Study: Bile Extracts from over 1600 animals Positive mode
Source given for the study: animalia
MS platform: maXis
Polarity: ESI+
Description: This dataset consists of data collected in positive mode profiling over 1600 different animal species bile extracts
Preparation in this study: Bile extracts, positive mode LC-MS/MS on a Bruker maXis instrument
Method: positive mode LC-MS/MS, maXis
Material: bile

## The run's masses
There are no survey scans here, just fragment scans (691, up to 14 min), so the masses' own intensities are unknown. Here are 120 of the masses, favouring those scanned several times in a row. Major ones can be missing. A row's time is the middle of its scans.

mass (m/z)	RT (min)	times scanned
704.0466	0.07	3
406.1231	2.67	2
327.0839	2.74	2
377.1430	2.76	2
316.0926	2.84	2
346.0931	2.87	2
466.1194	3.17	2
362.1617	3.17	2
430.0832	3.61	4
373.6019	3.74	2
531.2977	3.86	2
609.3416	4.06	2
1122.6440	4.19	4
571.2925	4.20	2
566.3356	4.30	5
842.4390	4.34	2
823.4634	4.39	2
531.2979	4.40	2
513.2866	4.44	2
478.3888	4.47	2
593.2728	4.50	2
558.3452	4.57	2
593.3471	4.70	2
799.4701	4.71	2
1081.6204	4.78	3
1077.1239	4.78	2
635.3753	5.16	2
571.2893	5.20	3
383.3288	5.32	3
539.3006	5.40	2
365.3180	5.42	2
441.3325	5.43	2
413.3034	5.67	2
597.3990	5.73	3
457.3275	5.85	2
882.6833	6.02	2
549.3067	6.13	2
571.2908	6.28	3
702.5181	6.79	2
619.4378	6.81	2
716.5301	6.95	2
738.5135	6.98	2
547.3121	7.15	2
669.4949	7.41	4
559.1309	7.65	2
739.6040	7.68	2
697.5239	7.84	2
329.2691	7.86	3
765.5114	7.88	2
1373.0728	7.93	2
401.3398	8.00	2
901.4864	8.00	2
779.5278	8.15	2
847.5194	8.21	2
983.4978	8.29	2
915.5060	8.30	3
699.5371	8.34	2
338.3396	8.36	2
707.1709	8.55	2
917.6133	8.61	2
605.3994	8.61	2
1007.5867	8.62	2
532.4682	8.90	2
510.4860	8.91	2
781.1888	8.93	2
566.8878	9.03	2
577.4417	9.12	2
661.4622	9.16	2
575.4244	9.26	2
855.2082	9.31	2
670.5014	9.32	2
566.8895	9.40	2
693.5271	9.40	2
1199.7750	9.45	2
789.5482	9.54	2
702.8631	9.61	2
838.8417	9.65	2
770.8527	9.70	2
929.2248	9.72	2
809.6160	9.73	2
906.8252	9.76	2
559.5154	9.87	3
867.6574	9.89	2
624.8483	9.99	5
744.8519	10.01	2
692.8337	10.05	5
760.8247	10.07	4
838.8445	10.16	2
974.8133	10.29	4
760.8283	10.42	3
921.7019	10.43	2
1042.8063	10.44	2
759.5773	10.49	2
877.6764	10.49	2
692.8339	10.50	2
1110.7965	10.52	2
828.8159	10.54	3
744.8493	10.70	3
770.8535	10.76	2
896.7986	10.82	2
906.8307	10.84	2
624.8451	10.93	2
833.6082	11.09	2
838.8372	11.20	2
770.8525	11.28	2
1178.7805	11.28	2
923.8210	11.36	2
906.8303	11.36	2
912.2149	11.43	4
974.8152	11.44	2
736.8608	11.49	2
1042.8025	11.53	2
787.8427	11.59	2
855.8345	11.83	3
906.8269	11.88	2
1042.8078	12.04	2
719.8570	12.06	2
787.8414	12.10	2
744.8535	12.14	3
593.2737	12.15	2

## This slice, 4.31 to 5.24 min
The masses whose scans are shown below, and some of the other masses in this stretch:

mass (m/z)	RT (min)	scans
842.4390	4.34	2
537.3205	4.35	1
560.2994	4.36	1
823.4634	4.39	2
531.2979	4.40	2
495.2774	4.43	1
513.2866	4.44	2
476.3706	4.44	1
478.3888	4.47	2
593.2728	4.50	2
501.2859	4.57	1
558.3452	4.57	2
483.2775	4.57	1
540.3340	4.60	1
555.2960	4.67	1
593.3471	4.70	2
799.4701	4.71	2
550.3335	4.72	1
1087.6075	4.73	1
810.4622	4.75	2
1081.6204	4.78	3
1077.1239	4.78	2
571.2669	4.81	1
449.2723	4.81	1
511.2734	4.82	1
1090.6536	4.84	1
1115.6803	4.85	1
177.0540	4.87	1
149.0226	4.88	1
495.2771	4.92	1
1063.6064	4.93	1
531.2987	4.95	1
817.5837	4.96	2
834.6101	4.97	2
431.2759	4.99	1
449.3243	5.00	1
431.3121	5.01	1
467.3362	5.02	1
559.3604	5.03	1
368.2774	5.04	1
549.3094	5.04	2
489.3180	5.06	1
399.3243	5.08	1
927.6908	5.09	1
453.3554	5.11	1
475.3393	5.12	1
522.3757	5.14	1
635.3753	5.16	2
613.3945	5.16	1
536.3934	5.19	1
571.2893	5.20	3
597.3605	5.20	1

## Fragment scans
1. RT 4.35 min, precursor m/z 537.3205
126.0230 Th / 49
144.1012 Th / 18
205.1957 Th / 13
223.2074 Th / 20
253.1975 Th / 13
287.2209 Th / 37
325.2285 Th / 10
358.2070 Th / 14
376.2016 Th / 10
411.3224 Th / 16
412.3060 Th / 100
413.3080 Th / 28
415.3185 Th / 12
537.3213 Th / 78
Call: Tentative composition C26H50O9P+. Another ion of the same compound would help confirm this. Confidence 0.80.
Fragment ions: 537.3213 precursor | 287.2209 C16H31O4+ | 223.2074 C15H27O+ | 205.1957 C15H25+

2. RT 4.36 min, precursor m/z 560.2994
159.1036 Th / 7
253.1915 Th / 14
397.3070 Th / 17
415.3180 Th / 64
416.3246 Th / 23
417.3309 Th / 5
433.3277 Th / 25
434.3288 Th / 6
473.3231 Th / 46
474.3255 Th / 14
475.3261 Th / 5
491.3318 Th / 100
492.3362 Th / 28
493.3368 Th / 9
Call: Tentative composition C29H47NNaO6S+. Another ion of the same compound would help confirm this. Confidence 0.76.
Fragment ions: 491.3318 C29H47O6+ (loss of NNaS)

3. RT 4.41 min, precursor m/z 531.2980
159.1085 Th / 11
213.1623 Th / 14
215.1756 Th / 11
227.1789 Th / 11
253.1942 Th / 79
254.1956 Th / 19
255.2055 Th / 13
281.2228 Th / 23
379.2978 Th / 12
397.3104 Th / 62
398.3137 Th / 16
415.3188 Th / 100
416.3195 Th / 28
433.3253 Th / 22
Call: The ion is C27H47O8S+. A better scan would help confirm this. Much of the strong signal is not assigned to this ion.

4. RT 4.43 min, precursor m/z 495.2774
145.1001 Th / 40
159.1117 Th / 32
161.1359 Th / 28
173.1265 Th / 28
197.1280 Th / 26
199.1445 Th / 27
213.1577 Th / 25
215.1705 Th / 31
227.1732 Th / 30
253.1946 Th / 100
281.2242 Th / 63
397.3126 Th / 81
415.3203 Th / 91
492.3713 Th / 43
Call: Ion C27H43O6S+, likely [M+H-2H2O]+ of C27H46O8S; structure open. Confidence 0.76. Likely class: Steroids and steroid derivatives.
Fragment ions: 415.3203 C27H43O3+ (loss of SO3) | 397.3126 C27H41O2+ (loss of H2O4S) | 281.2242 C21H29+ | 253.1946 C19H25+ | 161.1359 C9H21S+ | 145.1001 C11H13+
Candidates for C27H46O8S [M+H-2H2O]+, with the chance of each: 8% CC(CCC1OCC1COS(=O)(=O)O)C1CCC2C3C(O)CC4CC(O)CCC4(C)C3CC(O)C12C (in silico) | 3% CC(COS(=O)(=O)O)C(=O)CCC(C)C1CCC2C3C(O)CC4CC(O)CCC4(C)C3CC(O)C12C (in silico) | 89% not listed

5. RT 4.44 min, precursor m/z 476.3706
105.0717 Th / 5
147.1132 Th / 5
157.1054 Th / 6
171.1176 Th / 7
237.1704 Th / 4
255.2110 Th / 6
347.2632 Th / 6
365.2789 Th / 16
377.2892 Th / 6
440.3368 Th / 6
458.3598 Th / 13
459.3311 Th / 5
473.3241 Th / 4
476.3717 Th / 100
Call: Neutral losses: H2O to 458.3598.

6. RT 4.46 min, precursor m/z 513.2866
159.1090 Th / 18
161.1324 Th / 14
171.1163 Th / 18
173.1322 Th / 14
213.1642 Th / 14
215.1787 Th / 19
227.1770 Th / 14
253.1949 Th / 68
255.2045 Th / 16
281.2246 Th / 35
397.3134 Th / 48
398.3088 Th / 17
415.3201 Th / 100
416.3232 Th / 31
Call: The ion is C27H45O7S+. Confidence 0.99. Likely class: Steroids and steroid derivatives.
Fragment ions: 415.3201 C27H43O3+ (loss of H2O4S) | 397.3134 C24H45O2S+ | 281.2246 C21H29+ | 253.1949 C19H25+ | 227.1770 C17H23+ | 215.1787 C16H23+ | 213.1642 C16H21+ | 173.1322 C13H17+ | 171.1163 C13H15+ | 161.1324 C12H17+

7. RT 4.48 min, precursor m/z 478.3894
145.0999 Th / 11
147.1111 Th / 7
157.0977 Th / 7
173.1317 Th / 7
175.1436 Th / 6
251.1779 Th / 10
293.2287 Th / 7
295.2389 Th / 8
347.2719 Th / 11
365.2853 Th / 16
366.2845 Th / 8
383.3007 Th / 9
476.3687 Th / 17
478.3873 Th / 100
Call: Fragments with one fitting formula: 147.1111 C6H15N2O2+.

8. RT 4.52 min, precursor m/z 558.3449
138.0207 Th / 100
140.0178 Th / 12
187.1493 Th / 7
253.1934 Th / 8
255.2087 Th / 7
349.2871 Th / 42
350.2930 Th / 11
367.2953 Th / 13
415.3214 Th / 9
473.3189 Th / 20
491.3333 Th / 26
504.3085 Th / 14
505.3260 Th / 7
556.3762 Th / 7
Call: Tentatively CC(CCCC(C)C1CCC2C3C(O)CC4CC(O)CCC4(C)C3CC(O)C12C)C(=O)NCCS(=O)(=O)O or a related isomer (C29H51NO7S, [M+H]+). Confidence 0.50. Likely class: Steroids and steroid derivatives. A better scan would help confirm this.
Fragment ions: 491.3333 C29H47O6+ | 349.2871 C26H37+ | 255.2087 C19H27+ | 253.1934 C19H25+ | 187.1493 C14H19+ | 138.0207 C3H8NO3S+
Candidates for C29H51NO7S [M+H]+, with the chance of each: 22% CC(CCCC(C)C1CCC2C3C(O)CC4CC(O)CCC4(C)C3CC(O)C12C)C(=O)NCCS(=O)(=O)O | 5% CC(CCCC(C)C1C(O)CC2C3C(O)CC4CC(O)CCC4(C)C3CCC21C)C(=O)NCCS(=O)(=O)O (in silico) | 4% CC(CCCC(C)C1CCC2C3C(O)CC4CC(O)CC(O)C4(C)C3CCC12C)C(=O)NCCS(=O)(=O)O | 69% not listed

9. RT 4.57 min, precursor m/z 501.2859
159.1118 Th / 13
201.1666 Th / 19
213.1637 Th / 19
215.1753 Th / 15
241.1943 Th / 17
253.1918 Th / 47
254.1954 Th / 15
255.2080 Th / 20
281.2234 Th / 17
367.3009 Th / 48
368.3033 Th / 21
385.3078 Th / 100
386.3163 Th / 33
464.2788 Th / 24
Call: The ion is C26H45O7S+. Much of the strong signal is not assigned to this ion.

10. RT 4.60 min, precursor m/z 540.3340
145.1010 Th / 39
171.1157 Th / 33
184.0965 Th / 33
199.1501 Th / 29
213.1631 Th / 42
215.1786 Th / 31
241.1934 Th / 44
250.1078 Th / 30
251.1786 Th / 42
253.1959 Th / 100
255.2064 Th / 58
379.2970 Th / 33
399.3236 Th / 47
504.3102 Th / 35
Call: The ion is C29H50NO6S+. Confidence 0.96. Likely class: Steroids and steroid derivatives. A better scan would help confirm this.
Fragment ions: 504.3102 C29H46NO4S+ (loss of 2 H2O) | 399.3236 C27H43O2+ | 379.2970 C27H39O+ | 251.1786 C19H23+ | 250.1078 C13H16NO4+ | 241.1934 C18H25+ | 215.1786 C16H23+ | 213.1631 C16H21+ | 199.1501 C12H23S+ | 184.0965 C9H14NO3+ | 171.1157 C13H15+ | 145.1010 C11H13+

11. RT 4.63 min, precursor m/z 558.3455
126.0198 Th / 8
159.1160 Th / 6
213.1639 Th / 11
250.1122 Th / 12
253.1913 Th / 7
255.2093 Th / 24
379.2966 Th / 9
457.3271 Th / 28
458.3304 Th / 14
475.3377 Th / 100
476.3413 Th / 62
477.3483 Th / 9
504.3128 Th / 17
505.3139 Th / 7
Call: Ion C29H52NO7S+, likely [M+H]+ of C29H51NO7S; structure open. A better scan would help confirm this. Confidence 0.79.
Fragment ions: 504.3128 C29H46NO4S+ (loss of 3 H2O) | 476.3413 C25H50NO5S+ (loss of C4H2O2) | 475.3377 C29H47O5+ | 457.3271 C29H45O4+ | 379.2966 C27H39O+ | 255.2093 C19H27+ | 250.1122 C10H20NO4S+ | 213.1639 C16H21+ | 159.1160 C12H15+ | 126.0198 C5H4NO3+
Candidates for C29H51NO7S [M+H]+, with the chance of each: 6% CC(CCC(O)C(C)C1CCC2C3CCC4CC(O)CCC4(C)C3CC(O)C12C)C(=O)NCCS(=O)(=O)O (in silico) | 4% CC(CCC(O)C(C)C1CCC2C3C(O)CC4CC(O)CCC4(C)C3CCC12C)C(=O)NCCS(=O)(=O)O (in silico) | 3% CC(CCCC(C)C1CCC2C3C(O)CC4CC(O)CCC4(C)C3CC(O)C12C)C(=O)NCCS(=O)(=O)O | 87% not listed

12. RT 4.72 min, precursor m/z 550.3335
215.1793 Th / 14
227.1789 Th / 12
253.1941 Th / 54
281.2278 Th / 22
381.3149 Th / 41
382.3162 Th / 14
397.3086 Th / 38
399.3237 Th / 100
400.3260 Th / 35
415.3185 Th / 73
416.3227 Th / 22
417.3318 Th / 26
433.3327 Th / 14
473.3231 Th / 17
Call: The ion is C27H52NO8S+.

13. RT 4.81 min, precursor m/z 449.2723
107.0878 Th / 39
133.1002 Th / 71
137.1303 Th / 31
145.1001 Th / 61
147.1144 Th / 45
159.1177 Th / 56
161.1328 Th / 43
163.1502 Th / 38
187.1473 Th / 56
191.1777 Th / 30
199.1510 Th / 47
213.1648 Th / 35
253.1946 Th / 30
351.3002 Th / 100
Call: Tentative composition C26H41O4S+. Another ion of the same compound would help confirm this. Confidence 0.68.
Fragment ions: 253.1946 C19H25+ | 199.1510 C12H23S+ | 191.1777 C14H23+ | 187.1473 C14H19+ | 161.1328 C12H17+ | 159.1177 C12H15+ | 145.1001 C11H13+ | 133.1002 C10H13+

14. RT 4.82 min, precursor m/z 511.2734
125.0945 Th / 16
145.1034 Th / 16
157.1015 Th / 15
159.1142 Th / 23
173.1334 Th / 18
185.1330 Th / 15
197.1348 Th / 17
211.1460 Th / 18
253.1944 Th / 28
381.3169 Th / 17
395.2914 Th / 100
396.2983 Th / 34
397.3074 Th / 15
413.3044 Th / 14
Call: The ion is C27H43O7S+. A better scan would help confirm this. Much of the strong signal is not assigned to this ion.

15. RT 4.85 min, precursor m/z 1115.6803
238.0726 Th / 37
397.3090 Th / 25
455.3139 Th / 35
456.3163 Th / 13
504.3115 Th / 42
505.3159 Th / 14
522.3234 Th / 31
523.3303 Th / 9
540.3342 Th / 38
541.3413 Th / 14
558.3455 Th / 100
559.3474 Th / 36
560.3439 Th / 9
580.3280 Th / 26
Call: Tentative composition C58H103N2O14S2+. Much of the strong signal is not assigned to this ion.

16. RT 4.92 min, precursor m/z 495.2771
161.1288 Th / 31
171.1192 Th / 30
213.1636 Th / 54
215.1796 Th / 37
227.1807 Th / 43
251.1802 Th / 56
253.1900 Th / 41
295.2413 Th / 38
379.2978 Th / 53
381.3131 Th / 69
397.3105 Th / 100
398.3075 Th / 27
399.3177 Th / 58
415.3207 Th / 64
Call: Ion C27H43O6S+, likely [M+H-2H2O]+ of C27H46O8S; structure open. Confidence 0.76. Likely class: Steroids and steroid derivatives.
Fragment ions: 415.3207 C27H43O3+ (loss of SO3) | 397.3105 C27H41O2+ (loss of H2O4S) | 295.2413 C22H31+ | 215.1796 C16H23+ | 213.1636 C16H21+ | 171.1192 C10H19S+
Candidates for C27H46O8S [M+H-2H2O]+, with the chance of each: 8% CC(CCC1OCC1COS(=O)(=O)O)C1CCC2C3C(O)CC4CC(O)CCC4(C)C3CC(O)C12C (in silico) | 3% CC(COS(=O)(=O)O)C(=O)CCC(C)C1CCC2C3C(O)CC4CC(O)CCC4(C)C3CC(O)C12C (in silico) | 89% not listed

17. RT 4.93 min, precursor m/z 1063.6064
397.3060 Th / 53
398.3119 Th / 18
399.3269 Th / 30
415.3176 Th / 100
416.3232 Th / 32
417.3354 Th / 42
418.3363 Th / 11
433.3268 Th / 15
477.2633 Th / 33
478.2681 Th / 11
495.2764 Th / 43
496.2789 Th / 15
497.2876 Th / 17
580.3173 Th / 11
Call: A weak lead: PC 18:3, C26H46NO8P, [2M+H]+. Another ion of the same compound would help confirm this. Confidence 0.55.

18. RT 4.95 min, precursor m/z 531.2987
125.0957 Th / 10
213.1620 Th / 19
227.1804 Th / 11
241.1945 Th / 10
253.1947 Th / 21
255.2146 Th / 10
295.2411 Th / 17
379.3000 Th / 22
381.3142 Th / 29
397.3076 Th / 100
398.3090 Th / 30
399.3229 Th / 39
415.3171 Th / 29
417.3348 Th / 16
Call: The ion is C27H47O8S+. Much of the strong signal is not assigned to this ion.

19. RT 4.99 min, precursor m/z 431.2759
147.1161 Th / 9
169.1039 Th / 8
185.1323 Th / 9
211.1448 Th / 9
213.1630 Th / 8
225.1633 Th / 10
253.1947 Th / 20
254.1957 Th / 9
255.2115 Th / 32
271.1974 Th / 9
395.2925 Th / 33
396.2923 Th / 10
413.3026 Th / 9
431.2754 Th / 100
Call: Tentative composition C24H40NaO5+. A better scan would help confirm this. Confidence 0.77.
Fragment ions: 431.2754 precursor | 255.2115 C19H27+ | 225.1633 C17H21+ | 185.1323 C14H17+ | 147.1161 C11H15+

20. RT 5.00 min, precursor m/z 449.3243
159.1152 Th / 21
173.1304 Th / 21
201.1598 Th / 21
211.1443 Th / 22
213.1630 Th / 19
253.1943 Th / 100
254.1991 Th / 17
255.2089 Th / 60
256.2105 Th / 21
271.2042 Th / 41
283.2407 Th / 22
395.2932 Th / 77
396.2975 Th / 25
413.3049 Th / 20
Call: The ion is C27H45O5+. Confidence 1.00.
Fragment ions: 413.3049 C27H41O3+ (loss of 2 H2O) | 395.2932 C27H39O2+ (loss of 3 H2O) | 283.2407 C21H31+ | 271.2042 C19H27O+ | 255.2089 C19H27+ | 213.1630 C16H21+ | 159.1152 C12H15+
Candidates, with the chance of each: 17% CC(CCC(O)C(C)C1C(O)CC2C3C(O)CC4CC(O)CCC4(C)C3CCC21C)C(=O)O as [M+H-H2O]+ | 9% CC(CCC(O)C(C)C1CCC2C3C(O)CC4CC(O)CCC4(C)C3CC(O)C12C)C(=O)O as [M+H-H2O]+ | 3% CC1CCC(C(C)C2CCC3C4C(O)CC5CC(O)CCC5(C)C4CC(O)C23C)OC1=O as [M+H]+ | 3% CC(CCC(O)C(C)C(=O)O)C1C(O)CC2C3C(O)CC4CC(O)CCC4(C)C3CCC21C as [M+H-H2O]+ | 68% not listed

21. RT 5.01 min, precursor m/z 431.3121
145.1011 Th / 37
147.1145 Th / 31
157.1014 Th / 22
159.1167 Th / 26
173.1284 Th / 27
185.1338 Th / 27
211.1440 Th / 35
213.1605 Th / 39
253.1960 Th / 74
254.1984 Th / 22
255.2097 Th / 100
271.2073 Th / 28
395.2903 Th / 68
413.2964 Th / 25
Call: Ion C27H43O4+, likely [M+H-2H2O]+ of C27H46O6; structure open. Confidence 0.80.
Fragment ions: 395.2903 C27H39O2+ (loss of 2 H2O) | 271.2073 C19H27O+ | 255.2097 C19H27+ | 253.1960 C19H25+ | 185.1338 C14H17+ | 159.1167 C12H15+ | 157.1014 C12H13+ | 145.1011 C11H13+

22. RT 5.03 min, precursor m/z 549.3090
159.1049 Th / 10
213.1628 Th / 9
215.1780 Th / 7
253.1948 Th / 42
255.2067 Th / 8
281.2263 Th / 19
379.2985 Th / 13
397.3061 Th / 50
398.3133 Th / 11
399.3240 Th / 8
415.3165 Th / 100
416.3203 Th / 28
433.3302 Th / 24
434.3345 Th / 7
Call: The ion is C27H49O9S+. A better scan would help confirm this. Much of the strong signal is not assigned to this ion.

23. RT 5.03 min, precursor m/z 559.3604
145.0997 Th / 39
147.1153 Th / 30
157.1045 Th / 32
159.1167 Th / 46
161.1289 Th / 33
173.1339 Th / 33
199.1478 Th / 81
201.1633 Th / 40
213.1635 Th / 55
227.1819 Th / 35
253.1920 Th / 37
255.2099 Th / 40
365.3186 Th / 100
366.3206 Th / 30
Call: Tentative composition C33H51O7+. Confidence 0.80.
Fragment ions: 365.3186 C27H41+ | 255.2099 C19H27+ | 213.1635 C16H21+ | 201.1633 C15H21+ | 199.1478 C15H19+ | 159.1167 C12H15+ | 147.1153 C11H15+ | 145.0997 C11H13+

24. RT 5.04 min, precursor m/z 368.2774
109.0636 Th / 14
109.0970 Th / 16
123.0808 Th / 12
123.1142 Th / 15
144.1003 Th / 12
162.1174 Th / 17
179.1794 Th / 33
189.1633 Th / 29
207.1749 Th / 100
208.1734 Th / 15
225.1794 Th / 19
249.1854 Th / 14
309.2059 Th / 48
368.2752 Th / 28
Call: Tentative composition C21H38NO4+. Confidence 0.90. Likely class: Fatty Acyls.
Fragment ions: 368.2752 precursor | 309.2059 C18H29O4+ (loss of C3H9N) | 249.1854 C16H25O2+ | 207.1749 C14H23O+ | 189.1633 C14H21+ | 179.1794 C13H23+ | 144.1003 C7H14NO2+ | 123.0808 C8H11O+ | 109.0636 C7H9O+

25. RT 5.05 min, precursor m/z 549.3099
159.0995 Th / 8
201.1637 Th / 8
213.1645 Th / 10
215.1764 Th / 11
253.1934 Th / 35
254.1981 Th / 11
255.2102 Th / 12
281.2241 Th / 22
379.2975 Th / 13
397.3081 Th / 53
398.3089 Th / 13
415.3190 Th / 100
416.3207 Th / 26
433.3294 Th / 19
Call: The ion is C27H49O9S+. A better scan would help confirm this. Much of the strong signal is not assigned to this ion.

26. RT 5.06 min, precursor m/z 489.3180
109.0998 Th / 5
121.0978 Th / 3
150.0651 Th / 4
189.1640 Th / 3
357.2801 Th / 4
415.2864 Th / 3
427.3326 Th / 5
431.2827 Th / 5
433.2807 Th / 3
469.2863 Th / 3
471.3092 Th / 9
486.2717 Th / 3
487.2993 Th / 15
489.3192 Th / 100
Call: The ion is C27H46NaO6+. A better scan would help confirm this.

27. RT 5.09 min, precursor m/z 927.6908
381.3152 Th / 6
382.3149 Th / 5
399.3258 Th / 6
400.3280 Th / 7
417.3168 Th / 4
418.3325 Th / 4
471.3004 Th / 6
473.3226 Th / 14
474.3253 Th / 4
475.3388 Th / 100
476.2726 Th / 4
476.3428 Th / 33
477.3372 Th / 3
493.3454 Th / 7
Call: The ion is C54H96NaO10+. Confidence 0.98.

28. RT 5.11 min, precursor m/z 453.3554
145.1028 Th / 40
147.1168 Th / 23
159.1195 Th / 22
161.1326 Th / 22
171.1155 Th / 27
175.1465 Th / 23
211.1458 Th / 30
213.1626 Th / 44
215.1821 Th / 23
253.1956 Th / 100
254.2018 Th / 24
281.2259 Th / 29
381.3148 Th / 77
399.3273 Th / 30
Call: The ion is C27H49O5+. Much of the strong signal is not assigned to this ion.

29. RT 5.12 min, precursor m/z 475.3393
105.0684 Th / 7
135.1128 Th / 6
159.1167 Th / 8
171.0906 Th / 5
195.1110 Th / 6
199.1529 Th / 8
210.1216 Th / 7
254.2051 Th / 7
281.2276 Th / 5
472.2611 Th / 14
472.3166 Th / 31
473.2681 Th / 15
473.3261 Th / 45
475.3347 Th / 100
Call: The ion is C27H48NaO5+. Another ion of the same compound would help confirm this.

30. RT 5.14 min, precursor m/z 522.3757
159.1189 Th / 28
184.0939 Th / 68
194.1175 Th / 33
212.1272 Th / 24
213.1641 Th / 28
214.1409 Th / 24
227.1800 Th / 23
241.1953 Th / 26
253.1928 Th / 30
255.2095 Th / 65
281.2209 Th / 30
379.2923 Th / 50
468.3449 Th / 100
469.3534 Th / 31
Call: [M+H]+ of C30H51NO6; probably Leucocholic acid, CC(C)CC(NC(=O)CCC(C)C1CCC2C3C(O)CC4CC(O)CCC4(C)C3CC(O)C12C)C(=O)O or a near isomer. Confidence 0.88. Likely class: Steroids and steroid derivatives. A better scan would help confirm this.
Fragment ions: 469.3534 C27H49O6+ (loss of C3H3N) | 468.3449 C30H46NO3+ (loss of 3 H2O) | 255.2095 C19H27+ | 253.1928 C19H25+ | 241.1953 C18H25+ | 227.1800 C17H23+ | 213.1641 C16H21+ | 212.1272 C11H18NO3+ | 194.1175 C11H16NO2+
Candidates for C30H51NO6 [M+H]+, with the chance of each: 14% Leucocholic acid, CC(C)CC(NC(=O)CCC(C)C1CCC2C3C(O)CC4CC(O)CCC4(C)C3CC(O)C12C)C(=O)O | 4% Ile-CA, CCC(C)C(NC(=O)CCC(C)C1CCC2C3C(O)CC4CC(O)CCC4(C)C3CC(O)C12C)C(=O)O | 82% not listed

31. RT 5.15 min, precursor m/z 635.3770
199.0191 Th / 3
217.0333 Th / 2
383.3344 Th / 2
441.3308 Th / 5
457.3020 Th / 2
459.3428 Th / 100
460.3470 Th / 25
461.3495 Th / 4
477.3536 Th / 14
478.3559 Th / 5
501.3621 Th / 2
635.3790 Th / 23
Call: Ion C33H56NaO10+, likely [M+Na]+ of C33H56O10; structure open. Confidence 0.92.
Fragment ions: 635.3790 precursor | 459.3428 C27H48NaO4+ | 441.3308 C27H46NaO3+
Candidates for C33H56O10 [M+Na]+, with the chance of each: 17% cholestane-3,7,12,25-tetrol-3-glucuronide, CC(CCCC(C)(C)O)C1CCC2C3C(O)CC4CC(OC5OC(C(=O)O)C(O)C(O)C5O)CCC4(C)C3CC(O)C12C | 3% CC(C)CC(CC(C)C1CCC2C3C(O)CC4CC(O)CCC4(C)C3CC(O)C12C)OC1OC(C(=O)O)C(O)C(O)C1O | 80% not listed

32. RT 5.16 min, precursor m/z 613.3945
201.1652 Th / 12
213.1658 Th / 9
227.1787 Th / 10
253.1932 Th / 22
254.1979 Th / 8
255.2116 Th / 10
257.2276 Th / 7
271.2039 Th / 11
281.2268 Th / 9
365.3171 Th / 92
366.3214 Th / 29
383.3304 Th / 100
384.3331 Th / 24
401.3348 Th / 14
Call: Appears at about the same time as scan 31, and the two masses fit one molecule, C33H56O10, as [M+Na]+ there and [M+H]+ here. The ion is then C33H57O10+.

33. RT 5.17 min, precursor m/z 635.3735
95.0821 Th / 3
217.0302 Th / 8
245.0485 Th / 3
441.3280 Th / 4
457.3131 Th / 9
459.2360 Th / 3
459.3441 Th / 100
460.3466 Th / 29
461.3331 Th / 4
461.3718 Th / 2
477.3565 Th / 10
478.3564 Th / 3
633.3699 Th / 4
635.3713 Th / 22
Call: Ion C33H56NaO10+, likely [M+Na]+ of C33H56O10; structure open. Confidence 0.88. Likely class: Steroids and steroid derivatives.
Fragment ions: 635.3713 precursor | 459.3441 C27H48NaO4+
Candidates for C33H56O10 [M+Na]+, with the chance of each: 17% cholestane-3,7,12,25-tetrol-3-glucuronide, CC(CCCC(C)(C)O)C1CCC2C3C(O)CC4CC(OC5OC(C(=O)O)C(O)C(O)C5O)CCC4(C)C3CC(O)C12C | 3% CC(C)CC(CC(C)C1CCC2C3C(O)CC4CC(O)CCC4(C)C3CC(O)C12C)OC1OC(C(=O)O)C(O)C(O)C1O | 80% not listed

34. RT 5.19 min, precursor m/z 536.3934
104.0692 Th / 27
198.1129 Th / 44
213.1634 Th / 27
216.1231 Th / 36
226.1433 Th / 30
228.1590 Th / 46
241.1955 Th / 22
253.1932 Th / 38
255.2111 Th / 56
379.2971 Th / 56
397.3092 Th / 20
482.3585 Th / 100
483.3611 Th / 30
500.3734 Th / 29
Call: Tentative composition C31H54NO6+. Confidence 0.76.
Fragment ions: 500.3734 C31H50NO4+ (loss of 2 H2O) | 255.2111 C19H27+ | 253.1932 C19H25+ | 241.1955 C18H25+ | 228.1590 C12H22NO3+ | 226.1433 C12H20NO3+ | 216.1231 C10H18NO4+ | 213.1634 C16H21+ | 198.1129 C10H16NO3+ | 104.0692 C4H10NO2+

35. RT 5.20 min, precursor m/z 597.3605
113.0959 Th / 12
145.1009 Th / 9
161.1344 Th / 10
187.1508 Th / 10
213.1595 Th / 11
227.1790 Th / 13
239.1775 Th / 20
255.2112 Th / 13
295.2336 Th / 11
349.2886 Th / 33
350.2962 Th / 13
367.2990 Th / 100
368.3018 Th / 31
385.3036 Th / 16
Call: Tentative composition C32H53O10+. Confidence 0.80.
Fragment ions: 367.2990 C26H39O+ | 255.2112 C19H27+ | 239.1775 C18H23+ | 227.1790 C17H23+ | 145.1009 C11H13+ | 113.0959 C7H13O+

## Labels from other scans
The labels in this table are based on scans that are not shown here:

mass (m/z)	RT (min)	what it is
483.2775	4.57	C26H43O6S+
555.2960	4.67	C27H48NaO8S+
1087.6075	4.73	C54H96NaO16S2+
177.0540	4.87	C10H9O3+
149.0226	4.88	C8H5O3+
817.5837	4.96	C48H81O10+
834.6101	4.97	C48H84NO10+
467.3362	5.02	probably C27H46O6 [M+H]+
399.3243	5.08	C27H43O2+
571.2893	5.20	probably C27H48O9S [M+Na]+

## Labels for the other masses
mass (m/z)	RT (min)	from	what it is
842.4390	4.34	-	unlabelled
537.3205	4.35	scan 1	tentatively C26H50O9P+
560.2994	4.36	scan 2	tentatively C29H47NNaO6S+
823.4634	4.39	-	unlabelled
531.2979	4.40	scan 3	probably C27H47O8S+ (the spectrum may be mixed)
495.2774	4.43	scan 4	probably C27H46O8S [M+H-2H2O]+
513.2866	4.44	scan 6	C27H45O7S+
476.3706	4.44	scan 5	unlabelled
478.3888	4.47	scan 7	unlabelled
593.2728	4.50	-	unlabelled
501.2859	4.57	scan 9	probably C26H45O7S+ (the spectrum may be mixed)
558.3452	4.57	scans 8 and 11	tentatively CC(CCCC(C)C1CCC2C3C(O)CC4CC(O)CCC4(C)C3CC(O)C12C)C(=O)NCCS(=O)(=O)O or an isomer, C29H51NO7S [M+H]+
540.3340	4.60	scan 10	probably C29H50NO6S+
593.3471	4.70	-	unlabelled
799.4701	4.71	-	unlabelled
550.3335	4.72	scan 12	probably C27H52NO8S+
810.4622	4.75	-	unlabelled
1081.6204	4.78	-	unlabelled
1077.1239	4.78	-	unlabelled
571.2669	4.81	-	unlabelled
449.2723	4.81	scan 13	tentatively C26H41O4S+
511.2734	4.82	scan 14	probably C27H43O7S+ (the spectrum may be mixed)
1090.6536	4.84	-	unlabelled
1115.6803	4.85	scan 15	tentatively C58H103N2O14S2+ (the spectrum may be mixed)
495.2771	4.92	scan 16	probably C27H46O8S [M+H-2H2O]+
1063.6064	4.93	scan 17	tentatively PC 18:3, C26H46NO8P [2M+H]+
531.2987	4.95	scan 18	probably C27H47O8S+ (the spectrum may be mixed)
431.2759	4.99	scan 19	tentatively C24H40NaO5+
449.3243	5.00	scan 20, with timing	probably [M+H-H2O]+ of the molecule that gives 467.3362 (C27H46O6)
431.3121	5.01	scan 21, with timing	probably [M+H-2H2O]+ of the molecule that gives 467.3362 (C27H46O6)
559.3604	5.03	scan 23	tentatively C33H51O7+
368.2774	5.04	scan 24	tentatively C21H38NO4+
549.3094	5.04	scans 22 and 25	probably C27H49O9S+ (the spectrum may be mixed)
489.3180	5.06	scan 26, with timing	probably [M+Na]+ of the molecule that gives 467.3362 (C27H46O6)
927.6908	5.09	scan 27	C54H96NaO10+
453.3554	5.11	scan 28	probably C27H49O5+ (the spectrum may be mixed)
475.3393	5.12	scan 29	probably C27H48NaO5+
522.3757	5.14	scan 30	likely Leucocholic acid or an isomer, C30H51NO6 [M+H]+
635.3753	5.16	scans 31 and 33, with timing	probably [M+Na]+ of the molecule that gives 613.3945 (C33H56O10)
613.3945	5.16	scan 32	probably C33H56O10 [M+H]+
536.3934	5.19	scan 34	tentatively C31H54NO6+
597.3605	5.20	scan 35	tentatively C32H53O10+

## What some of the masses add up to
- At 5.02 min, 4 masses probably come from one molecule, C27H46O6: 467.3362 [M+H]+, 489.3180 [M+Na]+, 449.3243 [M+H-H2O]+ and 431.3121 [M+H-2H2O]+.
- At 5.16 min, 2 masses probably come from one molecule, C33H56O10: 613.3945 [M+H]+ and 635.3753 [M+Na]+.